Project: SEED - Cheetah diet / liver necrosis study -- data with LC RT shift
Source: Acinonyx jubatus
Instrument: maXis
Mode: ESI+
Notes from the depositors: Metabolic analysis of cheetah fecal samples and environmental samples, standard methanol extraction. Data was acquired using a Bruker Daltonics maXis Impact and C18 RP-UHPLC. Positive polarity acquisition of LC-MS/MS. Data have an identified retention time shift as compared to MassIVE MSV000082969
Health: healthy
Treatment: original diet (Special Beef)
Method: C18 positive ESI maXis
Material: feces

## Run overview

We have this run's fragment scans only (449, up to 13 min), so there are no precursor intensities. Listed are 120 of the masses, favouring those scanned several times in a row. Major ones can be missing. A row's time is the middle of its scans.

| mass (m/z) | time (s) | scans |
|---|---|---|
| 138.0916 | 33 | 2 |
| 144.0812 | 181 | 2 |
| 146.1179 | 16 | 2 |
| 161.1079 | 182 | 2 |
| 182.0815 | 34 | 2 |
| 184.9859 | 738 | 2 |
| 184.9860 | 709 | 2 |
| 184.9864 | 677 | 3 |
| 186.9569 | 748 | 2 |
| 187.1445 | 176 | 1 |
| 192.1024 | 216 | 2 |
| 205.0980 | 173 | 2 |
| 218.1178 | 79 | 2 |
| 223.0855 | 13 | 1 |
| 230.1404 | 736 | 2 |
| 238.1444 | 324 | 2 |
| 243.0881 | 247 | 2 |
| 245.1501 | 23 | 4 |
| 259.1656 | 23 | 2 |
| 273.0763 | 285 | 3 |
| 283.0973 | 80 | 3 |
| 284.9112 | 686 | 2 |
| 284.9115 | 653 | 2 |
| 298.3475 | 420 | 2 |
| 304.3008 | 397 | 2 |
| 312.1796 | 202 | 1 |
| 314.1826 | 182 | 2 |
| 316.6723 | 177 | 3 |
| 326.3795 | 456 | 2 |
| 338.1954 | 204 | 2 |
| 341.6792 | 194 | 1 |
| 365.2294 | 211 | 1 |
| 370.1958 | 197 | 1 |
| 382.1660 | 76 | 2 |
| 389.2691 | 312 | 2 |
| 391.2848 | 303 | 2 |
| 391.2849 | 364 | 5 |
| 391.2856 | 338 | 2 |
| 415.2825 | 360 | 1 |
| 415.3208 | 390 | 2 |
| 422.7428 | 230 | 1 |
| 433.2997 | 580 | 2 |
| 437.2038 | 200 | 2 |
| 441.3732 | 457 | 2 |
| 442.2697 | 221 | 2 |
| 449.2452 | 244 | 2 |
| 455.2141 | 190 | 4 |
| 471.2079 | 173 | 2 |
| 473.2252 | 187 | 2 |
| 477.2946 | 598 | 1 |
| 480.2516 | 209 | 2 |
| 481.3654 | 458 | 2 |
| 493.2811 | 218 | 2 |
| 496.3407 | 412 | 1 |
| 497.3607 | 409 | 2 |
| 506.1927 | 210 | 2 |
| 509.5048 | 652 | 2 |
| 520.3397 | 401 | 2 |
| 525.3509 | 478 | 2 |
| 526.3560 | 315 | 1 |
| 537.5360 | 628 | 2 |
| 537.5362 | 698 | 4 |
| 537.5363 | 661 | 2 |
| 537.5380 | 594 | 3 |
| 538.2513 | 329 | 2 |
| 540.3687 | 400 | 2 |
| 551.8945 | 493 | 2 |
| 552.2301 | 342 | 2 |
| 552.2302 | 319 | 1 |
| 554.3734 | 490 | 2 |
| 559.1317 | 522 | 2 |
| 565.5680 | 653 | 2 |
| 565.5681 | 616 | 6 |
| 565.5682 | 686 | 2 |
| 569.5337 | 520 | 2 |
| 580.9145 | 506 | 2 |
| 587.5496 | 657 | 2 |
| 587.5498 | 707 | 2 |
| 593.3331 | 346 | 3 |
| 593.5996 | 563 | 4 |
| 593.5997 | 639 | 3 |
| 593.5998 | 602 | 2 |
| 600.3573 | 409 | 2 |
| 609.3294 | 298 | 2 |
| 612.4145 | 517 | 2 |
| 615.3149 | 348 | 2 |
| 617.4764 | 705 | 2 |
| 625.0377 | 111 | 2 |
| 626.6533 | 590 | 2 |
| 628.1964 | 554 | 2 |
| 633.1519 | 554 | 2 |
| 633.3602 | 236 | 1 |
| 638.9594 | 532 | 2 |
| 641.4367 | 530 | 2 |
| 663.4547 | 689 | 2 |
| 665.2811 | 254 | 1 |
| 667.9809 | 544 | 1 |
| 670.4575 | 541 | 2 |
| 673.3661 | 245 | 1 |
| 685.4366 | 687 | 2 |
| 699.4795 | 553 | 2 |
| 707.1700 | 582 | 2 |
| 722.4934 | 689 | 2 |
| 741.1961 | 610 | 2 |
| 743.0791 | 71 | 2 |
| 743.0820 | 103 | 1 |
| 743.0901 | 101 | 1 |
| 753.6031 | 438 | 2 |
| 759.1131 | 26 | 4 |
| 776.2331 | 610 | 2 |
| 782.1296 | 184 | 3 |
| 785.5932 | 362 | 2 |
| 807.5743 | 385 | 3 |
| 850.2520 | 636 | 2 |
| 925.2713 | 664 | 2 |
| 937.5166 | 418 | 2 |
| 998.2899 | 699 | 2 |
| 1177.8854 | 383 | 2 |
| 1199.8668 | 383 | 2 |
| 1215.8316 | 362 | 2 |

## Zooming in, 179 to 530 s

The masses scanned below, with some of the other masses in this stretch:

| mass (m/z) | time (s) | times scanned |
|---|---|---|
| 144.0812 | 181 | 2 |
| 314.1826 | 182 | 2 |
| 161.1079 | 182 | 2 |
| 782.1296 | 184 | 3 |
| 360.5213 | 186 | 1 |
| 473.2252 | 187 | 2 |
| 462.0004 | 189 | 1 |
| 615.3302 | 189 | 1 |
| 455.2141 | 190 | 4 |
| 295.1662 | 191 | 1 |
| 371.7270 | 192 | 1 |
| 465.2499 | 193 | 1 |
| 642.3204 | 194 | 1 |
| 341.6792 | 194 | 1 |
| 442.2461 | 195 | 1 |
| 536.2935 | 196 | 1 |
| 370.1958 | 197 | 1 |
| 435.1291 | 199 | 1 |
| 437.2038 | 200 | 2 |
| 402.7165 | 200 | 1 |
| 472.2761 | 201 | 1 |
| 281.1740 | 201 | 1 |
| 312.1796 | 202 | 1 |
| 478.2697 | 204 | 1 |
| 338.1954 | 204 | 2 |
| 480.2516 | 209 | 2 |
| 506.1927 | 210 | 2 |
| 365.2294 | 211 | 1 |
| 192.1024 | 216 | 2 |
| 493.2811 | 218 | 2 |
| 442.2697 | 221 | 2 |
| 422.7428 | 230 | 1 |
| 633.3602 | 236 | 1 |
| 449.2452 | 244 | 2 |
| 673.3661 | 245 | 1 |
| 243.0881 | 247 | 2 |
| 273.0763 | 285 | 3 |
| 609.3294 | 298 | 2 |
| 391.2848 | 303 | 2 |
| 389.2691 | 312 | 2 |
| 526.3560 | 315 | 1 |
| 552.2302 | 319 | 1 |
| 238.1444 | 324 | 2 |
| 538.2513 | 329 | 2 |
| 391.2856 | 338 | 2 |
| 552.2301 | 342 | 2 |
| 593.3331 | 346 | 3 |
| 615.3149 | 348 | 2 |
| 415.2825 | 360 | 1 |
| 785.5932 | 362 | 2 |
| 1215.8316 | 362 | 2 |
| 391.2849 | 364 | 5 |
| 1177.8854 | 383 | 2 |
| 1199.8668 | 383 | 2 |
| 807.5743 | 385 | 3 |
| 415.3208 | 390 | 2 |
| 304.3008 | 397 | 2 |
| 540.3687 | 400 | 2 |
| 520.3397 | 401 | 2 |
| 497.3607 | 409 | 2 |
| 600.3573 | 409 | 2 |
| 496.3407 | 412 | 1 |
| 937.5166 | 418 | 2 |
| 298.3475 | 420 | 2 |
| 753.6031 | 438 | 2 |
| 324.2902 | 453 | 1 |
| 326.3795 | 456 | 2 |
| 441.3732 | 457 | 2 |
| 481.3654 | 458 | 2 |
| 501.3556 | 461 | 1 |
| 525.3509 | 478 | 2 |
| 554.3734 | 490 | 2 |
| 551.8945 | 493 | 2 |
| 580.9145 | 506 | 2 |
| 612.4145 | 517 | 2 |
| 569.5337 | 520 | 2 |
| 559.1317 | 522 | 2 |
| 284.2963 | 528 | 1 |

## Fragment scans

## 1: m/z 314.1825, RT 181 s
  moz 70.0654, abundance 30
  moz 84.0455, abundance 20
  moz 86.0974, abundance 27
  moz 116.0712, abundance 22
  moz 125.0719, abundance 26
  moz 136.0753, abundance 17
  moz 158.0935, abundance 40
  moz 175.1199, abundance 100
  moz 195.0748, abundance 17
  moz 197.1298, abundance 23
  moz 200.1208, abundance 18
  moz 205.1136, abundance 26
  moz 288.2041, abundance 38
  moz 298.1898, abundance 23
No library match. No formula scored well. By mass alone: 125.0719 C6H9N2O+, 116.0712 C5H10NO2+, 70.0654 C4H8N+. Possible markers: 70.0654 (proline immonium).

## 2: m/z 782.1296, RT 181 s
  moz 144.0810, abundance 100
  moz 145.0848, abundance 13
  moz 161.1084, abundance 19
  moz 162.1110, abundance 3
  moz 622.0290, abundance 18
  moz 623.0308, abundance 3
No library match. No formula scored well. By mass alone: 161.1084 C10H13N2+, 144.0810 C10H10N+.

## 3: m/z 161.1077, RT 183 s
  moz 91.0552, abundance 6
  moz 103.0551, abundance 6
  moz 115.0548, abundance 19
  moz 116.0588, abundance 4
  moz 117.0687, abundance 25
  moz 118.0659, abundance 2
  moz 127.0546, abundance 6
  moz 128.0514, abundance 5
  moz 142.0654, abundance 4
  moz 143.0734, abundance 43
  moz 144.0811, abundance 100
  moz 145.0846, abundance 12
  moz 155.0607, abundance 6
[M+H]+ of C10H12N2, probably Tryptamine, NCCc1c[nH]c2ccccc12. (p = 0.83). Likely class: Indoles and derivatives.
Chance of each structure for C10H12N2 [M+H]+:
  Tryptamine, NCCc1c[nH]c2ccccc12: 83%
  not listed: 17%
Assigned peaks:
  91.0552: C7H7+
  103.0551: C8H7+
  115.0548: C9H7+
  143.0734: C10H9N+•
  144.0811: C10H10N+

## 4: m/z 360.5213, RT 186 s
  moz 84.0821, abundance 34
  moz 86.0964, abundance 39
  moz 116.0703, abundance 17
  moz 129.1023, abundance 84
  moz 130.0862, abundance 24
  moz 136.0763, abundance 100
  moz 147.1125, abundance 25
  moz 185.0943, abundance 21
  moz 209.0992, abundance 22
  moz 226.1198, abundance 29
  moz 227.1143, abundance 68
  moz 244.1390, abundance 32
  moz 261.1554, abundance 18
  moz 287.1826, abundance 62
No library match. No formula scored well. By mass alone: 147.1125 C6H15N2O2+, 136.0763 C8H10NO+, 129.1023 C6H13N2O+, 116.0703 C5H10NO2+, 86.0964 C5H12N+. Possible markers: 136.0763 (tyrosine immonium), 86.0964 (leucine or isoleucine immonium).

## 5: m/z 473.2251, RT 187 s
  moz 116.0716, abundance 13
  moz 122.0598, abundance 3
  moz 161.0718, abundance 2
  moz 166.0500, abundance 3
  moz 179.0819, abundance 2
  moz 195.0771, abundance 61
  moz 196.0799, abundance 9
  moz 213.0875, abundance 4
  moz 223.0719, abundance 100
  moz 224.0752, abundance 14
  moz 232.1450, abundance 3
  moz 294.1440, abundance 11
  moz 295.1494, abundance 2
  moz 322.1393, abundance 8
Tentative composition C20H33N4O9+. Another ion of the same compound would help confirm this. (p = 0.72).
Assigned peaks:
  116.0716: C5H10NO2+
  195.0771: C9H11N2O3+
  213.0875: C9H13N2O4+
  223.0719: C10H11N2O4+
  322.1393: C15H20N3O5+

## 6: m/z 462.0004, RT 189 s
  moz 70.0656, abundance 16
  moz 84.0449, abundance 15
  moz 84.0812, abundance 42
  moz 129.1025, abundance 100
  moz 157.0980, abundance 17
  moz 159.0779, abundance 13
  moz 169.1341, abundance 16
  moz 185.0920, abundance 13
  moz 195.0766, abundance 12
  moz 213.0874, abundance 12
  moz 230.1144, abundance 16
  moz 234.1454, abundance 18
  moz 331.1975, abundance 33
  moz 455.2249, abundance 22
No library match. No formula scored well. By mass alone: 169.1341 C9H17N2O+, 157.0980 C7H13N2O2+, 129.1025 C6H13N2O+, 84.0812 C5H10N+, 84.0449 C4H6NO+, 70.0656 C4H8N+. Possible markers: 84.0812 (lysine or pipecolate immonium), 84.0449 (glutamate or glutamine fragment), 70.0656 (proline immonium).

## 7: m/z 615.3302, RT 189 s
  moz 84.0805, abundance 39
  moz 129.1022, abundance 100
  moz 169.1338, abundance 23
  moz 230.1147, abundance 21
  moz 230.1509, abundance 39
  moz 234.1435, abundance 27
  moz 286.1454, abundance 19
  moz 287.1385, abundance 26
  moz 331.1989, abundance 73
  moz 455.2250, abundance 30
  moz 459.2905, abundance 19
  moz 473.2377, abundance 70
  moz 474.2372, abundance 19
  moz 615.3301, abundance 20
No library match. No formula scored well. By mass alone: 169.1338 C9H17N2O+, 84.0805 C5H10N+. Possible markers: 84.0805 (lysine or pipecolate immonium).

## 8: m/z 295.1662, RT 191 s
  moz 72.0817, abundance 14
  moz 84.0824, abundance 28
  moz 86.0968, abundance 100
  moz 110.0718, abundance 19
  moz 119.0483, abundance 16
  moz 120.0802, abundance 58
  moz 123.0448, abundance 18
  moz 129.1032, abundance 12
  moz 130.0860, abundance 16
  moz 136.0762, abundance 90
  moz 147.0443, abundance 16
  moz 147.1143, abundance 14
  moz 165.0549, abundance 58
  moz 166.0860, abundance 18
Tentatively H-Leu-Tyr-OH, CC(C)CC(N)C(=O)NC(Cc1ccc(O)cc1)C(=O)O or a related isomer (C15H22N2O4, [M+H]+). (p = 0.53).
Assigned peaks:
  72.0817: C4H10N+
  86.0968: C5H12N+
  120.0802: C8H10N+
  123.0448: C7H7O2+
  129.1032: C6H13N2O+
  130.0860: C6H12NO2+
  136.0762: C8H10NO+
  147.0443: C9H7O2+
  165.0549: C9H9O3+
  166.0860: C9H12NO2+

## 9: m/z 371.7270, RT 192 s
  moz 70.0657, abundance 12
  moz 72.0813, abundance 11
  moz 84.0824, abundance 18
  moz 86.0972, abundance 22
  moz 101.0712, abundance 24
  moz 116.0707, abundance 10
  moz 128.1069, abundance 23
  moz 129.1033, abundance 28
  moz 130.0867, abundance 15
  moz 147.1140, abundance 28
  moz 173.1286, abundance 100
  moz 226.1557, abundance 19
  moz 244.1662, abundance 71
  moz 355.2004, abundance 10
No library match. No formula scored well. By mass alone: 130.0867 C6H12NO2+, 129.1033 C6H13N2O+, 116.0707 C5H10NO2+, 101.0712 C4H9N2O+, 86.0972 C5H12N+, 72.0813 C4H10N+, 70.0657 C4H8N+. Possible markers: 86.0972 (leucine or isoleucine immonium).

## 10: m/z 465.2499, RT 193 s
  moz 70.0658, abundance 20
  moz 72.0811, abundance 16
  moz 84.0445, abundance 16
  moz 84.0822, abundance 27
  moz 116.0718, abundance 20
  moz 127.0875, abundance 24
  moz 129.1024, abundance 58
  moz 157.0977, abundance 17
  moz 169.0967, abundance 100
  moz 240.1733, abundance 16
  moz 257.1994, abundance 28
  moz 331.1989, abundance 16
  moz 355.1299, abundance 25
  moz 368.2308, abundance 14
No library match. No formula scored well. By mass alone: 157.0977 C7H13N2O2+, 129.1024 C6H13N2O+, 127.0875 C6H11N2O+, 84.0445 C4H6NO+, 72.0811 C4H10N+, 70.0658 C4H8N+. Possible markers: 84.0445 (glutamate or glutamine fragment), 70.0658 (proline immonium).

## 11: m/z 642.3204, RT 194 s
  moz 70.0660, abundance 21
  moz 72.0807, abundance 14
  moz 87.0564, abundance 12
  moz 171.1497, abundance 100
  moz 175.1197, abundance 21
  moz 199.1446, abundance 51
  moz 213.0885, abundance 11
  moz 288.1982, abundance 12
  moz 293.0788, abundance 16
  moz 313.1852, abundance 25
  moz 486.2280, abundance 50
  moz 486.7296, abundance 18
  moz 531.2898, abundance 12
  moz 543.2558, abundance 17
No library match. No formula scored well. By mass alone: 171.1497 C9H19N2O+, 72.0807 C4H10N+, 70.0660 C4H8N+. Possible markers: 70.0660 (proline immonium).

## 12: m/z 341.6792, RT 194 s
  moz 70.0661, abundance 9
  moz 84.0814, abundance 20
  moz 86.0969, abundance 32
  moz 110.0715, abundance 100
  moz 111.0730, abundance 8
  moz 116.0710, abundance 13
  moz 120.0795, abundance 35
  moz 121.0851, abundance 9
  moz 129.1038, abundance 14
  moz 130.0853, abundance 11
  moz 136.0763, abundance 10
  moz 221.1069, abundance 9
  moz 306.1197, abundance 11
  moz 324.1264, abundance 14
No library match. No formula scored well. By mass alone: 136.0763 C8H10NO+, 116.0710 C5H10NO2+, 110.0715 C5H8N3+, 86.0969 C5H12N+, 84.0814 C5H10N+. Possible markers: 110.0715 (histidine immonium), 86.0969 (leucine or isoleucine immonium), 84.0814 (lysine or pipecolate immonium).

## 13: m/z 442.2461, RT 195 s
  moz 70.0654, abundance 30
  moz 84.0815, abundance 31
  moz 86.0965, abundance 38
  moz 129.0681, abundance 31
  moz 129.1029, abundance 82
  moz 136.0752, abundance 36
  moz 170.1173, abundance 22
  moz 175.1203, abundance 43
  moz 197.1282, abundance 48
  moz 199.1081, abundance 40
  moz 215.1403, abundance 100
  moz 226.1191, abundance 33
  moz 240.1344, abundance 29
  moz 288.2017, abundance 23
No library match. No formula scored well. By mass alone: 129.1029 C6H13N2O+, 86.0965 C5H12N+, 84.0815 C5H10N+, 70.0654 C4H8N+. Possible markers: 86.0965 (leucine or isoleucine immonium), 84.0815 (lysine or pipecolate immonium), 70.0654 (proline immonium).

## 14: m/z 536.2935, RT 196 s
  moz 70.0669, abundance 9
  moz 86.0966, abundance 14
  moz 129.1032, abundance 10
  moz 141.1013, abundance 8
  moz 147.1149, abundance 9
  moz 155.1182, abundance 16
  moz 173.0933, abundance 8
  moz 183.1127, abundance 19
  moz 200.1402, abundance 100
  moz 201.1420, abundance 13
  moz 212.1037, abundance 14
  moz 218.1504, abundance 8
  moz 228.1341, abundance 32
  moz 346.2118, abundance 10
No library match. No formula scored well. By mass alone: 155.1182 C8H15N2O+, 129.1032 C6H13N2O+, 86.0966 C5H12N+.

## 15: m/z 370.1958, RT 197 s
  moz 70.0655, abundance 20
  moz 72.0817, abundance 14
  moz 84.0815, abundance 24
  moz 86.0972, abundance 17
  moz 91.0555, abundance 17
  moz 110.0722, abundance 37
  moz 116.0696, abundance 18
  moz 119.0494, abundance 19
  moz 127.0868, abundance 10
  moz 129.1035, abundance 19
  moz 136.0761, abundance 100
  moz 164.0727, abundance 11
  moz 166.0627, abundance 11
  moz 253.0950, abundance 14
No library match. No formula scored well. By mass alone: 136.0761 C8H10NO+, 127.0868 C6H11N2O+, 86.0972 C5H12N+, 84.0815 C5H10N+, 70.0655 C4H8N+. Possible markers: 136.0761 (tyrosine immonium), 86.0972 (leucine or isoleucine immonium), 84.0815 (lysine or pipecolate immonium).

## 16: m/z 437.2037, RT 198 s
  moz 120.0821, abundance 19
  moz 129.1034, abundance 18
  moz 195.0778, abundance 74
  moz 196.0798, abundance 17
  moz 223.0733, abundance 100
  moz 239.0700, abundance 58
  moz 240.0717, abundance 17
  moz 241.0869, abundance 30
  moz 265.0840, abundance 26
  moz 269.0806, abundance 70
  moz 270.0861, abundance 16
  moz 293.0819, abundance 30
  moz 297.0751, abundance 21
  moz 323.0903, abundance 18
Tentative composition C20H29N4O7+. This scan alone may not settle the call.

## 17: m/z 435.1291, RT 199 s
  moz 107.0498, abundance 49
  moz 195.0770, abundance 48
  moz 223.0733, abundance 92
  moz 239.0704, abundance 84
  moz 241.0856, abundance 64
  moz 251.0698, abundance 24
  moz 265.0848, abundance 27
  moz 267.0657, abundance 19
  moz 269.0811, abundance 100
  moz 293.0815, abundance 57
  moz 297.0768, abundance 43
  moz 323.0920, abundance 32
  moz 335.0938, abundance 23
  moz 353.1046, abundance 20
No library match. No formula scored well. By mass alone: 107.0498 C7H7O+.

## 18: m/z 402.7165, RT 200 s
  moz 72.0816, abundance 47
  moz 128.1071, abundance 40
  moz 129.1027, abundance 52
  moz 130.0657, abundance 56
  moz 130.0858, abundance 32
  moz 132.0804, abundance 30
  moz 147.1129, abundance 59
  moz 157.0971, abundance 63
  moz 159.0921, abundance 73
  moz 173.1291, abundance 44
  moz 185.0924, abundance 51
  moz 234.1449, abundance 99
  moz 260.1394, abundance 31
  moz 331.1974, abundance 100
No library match. No formula scored well. By mass alone: 173.1291 C8H17N2O2+, 159.0921 C10H11N2+, 147.1129 C6H15N2O2+, 132.0804 C9H10N+, 130.0657 C9H8N+, 129.1027 C6H13N2O+, 128.1071 C7H14NO+, 72.0816 C4H10N+. Possible markers: 159.0921 (tryptophan immonium), 130.0657 (indole methylene).

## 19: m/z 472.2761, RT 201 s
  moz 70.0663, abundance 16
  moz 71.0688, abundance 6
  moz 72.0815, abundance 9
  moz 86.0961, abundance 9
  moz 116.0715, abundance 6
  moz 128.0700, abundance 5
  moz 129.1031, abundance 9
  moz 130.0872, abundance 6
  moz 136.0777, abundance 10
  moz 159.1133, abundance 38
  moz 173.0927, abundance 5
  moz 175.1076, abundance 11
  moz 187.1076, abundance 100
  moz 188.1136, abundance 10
Tentative composition C21H38N5O7+. (p = 0.53).
Assigned peaks:
  70.0663: C4H8N+
  72.0815: C4H10N+
  86.0961: C5H12N+
  116.0715: C5H10NO2+
  128.0700: C6H10NO2+
  129.1031: C6H13N2O+
  130.0872: C6H12NO2+
  159.1133: C7H15N2O2+
  173.0927: C7H13N2O3+
  175.1076: C7H15N2O3+
  187.1076: C8H15N2O3+

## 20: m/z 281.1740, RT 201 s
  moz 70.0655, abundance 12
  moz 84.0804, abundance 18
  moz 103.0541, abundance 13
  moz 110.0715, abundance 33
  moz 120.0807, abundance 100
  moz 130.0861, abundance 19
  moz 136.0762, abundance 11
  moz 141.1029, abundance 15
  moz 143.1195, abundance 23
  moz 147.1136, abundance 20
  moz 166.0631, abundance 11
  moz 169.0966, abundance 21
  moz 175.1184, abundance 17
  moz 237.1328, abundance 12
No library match. Candidate ion formulas, none certain: C10H26N4O3P+ 0.11. By mass alone: 147.1136 C6H15N2O2+, 120.0807 C8H10N+, 110.0715 C5H8N3+, 103.0541 C8H7+, 84.0804 C5H10N+, 70.0655 C4H8N+. Possible markers: 120.0807 (phenylalanine immonium), 110.0715 (histidine immonium), 84.0804 (lysine or pipecolate immonium).

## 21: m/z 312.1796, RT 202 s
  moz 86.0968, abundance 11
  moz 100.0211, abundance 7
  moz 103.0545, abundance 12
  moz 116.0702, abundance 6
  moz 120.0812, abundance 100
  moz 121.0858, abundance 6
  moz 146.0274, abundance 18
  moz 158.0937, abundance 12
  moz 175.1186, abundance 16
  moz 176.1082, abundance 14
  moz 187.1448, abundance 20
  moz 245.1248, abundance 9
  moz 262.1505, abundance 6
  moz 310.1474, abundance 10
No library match. Candidate ion formulas, none certain: C16H26NO5+ 0.13. By mass alone: 120.0812 C8H10N+, 103.0545 C8H7+, 86.0968 C5H12N+. Possible markers: 120.0812 (phenylalanine immonium).

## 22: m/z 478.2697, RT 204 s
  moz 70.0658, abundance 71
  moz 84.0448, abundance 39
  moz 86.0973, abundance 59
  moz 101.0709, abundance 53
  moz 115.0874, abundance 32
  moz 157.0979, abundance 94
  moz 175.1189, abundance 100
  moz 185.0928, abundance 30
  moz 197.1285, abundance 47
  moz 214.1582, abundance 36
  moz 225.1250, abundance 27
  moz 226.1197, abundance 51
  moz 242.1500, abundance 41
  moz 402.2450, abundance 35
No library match. No formula scored well. By mass alone: 157.0979 C7H13N2O2+, 115.0874 C5H11N2O+, 101.0709 C4H9N2O+, 86.0973 C5H12N+, 84.0448 C4H6NO+, 70.0658 C4H8N+. Possible markers: 86.0973 (leucine or isoleucine immonium), 84.0448 (glutamate or glutamine fragment), 70.0658 (proline immonium).

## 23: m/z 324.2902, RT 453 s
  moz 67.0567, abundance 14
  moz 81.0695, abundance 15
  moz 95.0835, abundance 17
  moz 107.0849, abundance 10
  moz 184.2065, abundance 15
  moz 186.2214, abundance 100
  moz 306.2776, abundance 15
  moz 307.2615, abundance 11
Composition C20H38NO2+; not identified further. This scan alone may not settle the call. (p = 0.94).
Assigned peaks:
  81.0695: C6H9+
  107.0849: C8H11+
  184.2065: C12H26N+
  186.2214: C12H28N+

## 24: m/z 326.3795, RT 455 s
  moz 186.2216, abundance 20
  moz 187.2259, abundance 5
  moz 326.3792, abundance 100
[M]+ of C22H48N: Didecyl-dimethylammonium, CCCCCCCCCC[N+](C)(C)CCCCCCCCCC, or an isomer much like it. (p = 0.96). Likely class: Organonitrogen compounds.
Assigned peaks:
  186.2216: C12H28N+
  326.3792: C22H48N+ precursor

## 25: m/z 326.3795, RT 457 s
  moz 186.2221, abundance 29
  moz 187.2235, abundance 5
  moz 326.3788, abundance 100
[M]+ of C22H48N: Didecyl-dimethylammonium, CCCCCCCCCC[N+](C)(C)CCCCCCCCCC, or an isomer much like it. (p = 0.96).
Assigned peaks:
  186.2221: C12H28N+
  326.3788: C22H48N+ precursor

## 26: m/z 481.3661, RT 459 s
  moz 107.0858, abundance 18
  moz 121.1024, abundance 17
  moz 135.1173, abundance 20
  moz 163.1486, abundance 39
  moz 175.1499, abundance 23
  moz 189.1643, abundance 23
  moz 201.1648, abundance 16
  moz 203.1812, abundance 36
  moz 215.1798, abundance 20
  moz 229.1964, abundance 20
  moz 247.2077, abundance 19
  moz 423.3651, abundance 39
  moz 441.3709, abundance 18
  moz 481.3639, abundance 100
C30H50NaO3+; most likely C30H50O3 as [M+Na]+. No structure assigned. (p = 0.86).
Assigned peaks:
  107.0858: C8H11+
  121.1024: C9H13+
  135.1173: C10H15+
  163.1486: C12H19+
  189.1643: C14H21+
  201.1648: C15H21+
  215.1798: C16H23+
  229.1964: C17H25+
  481.3639: C30H50NaO3+ precursor

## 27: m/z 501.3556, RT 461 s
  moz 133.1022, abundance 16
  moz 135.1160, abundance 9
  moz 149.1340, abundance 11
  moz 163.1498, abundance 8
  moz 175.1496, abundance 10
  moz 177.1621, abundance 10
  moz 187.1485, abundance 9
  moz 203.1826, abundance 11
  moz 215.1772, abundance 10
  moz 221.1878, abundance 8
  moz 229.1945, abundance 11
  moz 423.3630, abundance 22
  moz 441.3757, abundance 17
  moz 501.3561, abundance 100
Tentative composition C29H50NaO5+.

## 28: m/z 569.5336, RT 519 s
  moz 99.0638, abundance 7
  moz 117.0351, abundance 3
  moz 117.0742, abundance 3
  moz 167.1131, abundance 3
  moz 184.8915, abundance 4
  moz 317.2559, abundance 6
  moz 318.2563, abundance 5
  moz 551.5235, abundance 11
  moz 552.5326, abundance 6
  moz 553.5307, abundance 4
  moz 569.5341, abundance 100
Likely inorganic or metal-containing ion. This scan alone may not settle the call. (p = 0.78)

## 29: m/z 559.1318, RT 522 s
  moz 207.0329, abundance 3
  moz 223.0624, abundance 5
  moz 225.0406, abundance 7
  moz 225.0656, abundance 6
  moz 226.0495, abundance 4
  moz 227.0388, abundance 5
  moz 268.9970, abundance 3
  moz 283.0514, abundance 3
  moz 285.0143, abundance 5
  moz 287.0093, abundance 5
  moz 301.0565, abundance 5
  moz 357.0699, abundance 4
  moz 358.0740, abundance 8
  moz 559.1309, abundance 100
Likely siloxane background ion. This scan alone may not settle the call. (p = 0.93)

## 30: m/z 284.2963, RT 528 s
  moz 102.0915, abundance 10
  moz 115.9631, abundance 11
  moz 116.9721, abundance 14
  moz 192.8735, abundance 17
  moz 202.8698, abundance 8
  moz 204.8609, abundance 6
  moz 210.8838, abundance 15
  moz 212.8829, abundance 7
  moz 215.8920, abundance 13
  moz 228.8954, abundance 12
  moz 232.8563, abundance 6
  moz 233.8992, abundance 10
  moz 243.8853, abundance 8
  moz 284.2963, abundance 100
Likely inorganic or metal-containing ion. (p = 0.80)

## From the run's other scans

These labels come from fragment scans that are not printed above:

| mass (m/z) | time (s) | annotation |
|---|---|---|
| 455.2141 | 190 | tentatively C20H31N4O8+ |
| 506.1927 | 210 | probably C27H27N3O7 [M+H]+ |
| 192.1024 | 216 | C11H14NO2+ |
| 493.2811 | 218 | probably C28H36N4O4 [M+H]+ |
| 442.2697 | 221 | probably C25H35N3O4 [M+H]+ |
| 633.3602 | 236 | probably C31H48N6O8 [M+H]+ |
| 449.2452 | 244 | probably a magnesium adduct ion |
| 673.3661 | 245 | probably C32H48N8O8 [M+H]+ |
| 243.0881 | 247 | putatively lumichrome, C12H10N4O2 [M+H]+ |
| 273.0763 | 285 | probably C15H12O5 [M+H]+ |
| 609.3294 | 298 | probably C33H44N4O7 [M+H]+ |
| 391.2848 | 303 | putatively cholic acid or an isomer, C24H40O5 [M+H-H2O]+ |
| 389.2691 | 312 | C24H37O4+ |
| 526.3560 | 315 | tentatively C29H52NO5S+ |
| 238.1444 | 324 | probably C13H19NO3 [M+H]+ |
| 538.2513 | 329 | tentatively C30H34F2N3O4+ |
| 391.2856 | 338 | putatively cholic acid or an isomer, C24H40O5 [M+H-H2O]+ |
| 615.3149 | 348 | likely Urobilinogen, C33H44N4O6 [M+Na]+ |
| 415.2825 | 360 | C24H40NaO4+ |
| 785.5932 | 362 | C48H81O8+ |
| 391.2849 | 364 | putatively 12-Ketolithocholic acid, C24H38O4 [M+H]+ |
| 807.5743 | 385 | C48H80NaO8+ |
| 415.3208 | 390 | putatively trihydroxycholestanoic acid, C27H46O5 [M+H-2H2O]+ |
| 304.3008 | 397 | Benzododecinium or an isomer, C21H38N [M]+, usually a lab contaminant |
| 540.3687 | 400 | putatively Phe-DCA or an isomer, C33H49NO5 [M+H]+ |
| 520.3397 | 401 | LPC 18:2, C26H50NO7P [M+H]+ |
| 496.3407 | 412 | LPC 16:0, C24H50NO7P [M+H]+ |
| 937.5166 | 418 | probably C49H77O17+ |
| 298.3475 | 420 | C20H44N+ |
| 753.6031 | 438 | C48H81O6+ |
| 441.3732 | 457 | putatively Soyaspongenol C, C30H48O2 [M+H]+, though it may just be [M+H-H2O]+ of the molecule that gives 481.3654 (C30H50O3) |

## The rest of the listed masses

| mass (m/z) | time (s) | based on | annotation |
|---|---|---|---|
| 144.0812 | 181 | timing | probably [M+H-NH3]+ of the molecule that gives 161.1079 (likely Tryptamine) |
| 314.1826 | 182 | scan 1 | no label |
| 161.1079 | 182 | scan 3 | likely Tryptamine, C10H12N2 [M+H]+ |
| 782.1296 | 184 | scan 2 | no label |
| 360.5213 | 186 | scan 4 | no label |
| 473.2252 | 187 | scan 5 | tentatively C20H33N4O9+ |
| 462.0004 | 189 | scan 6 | no label |
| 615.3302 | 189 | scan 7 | no label |
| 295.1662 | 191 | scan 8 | tentatively H-Leu-Tyr-OH or an isomer, C15H22N2O4 [M+H]+ |
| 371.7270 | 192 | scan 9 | no label |
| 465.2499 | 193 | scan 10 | no label |
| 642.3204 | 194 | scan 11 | no label |
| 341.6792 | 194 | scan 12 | no label |
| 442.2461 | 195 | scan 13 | no label |
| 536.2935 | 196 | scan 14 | no label |
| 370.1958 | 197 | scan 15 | no label |
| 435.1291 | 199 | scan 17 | no label |
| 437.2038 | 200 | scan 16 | tentatively C20H29N4O7+ |
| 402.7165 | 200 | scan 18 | no label |
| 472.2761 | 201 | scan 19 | tentatively C21H38N5O7+ |
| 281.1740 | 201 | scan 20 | no label |
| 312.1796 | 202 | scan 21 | no label |
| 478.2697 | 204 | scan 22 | no label |
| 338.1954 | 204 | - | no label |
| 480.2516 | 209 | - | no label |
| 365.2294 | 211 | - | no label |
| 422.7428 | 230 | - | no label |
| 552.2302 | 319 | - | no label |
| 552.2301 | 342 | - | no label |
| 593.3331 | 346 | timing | probably [M+H]+ of the molecule that gives 615.3149 (likely Urobilinogen) |
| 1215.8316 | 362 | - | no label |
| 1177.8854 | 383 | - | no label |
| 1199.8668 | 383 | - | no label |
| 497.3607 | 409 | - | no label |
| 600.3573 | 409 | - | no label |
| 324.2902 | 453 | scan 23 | probably C20H38NO2+ |
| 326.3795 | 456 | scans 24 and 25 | Didecyl-dimethylammonium or an isomer, C22H48N [M]+, usually a lab contaminant |
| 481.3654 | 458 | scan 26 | probably C30H50O3 [M+Na]+ |
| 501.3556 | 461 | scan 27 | tentatively C29H50NaO5+ |
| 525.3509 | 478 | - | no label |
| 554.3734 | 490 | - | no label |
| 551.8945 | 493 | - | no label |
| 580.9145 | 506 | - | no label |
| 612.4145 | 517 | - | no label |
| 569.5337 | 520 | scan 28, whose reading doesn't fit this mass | no label |
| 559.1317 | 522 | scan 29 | probably a siloxane background ion |
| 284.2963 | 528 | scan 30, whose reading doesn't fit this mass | no label |

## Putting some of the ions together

- At 182 s, 2 masses probably come from one molecule, likely Tryptamine (C10H12N2): 161.1079 [M+H]+ and 144.0812 [M+H-NH3]+.
- At 348 s, 2 masses probably come from one molecule, likely Urobilinogen (C33H44N4O6): 615.3149 [M+Na]+ and 593.3331 [M+H]+.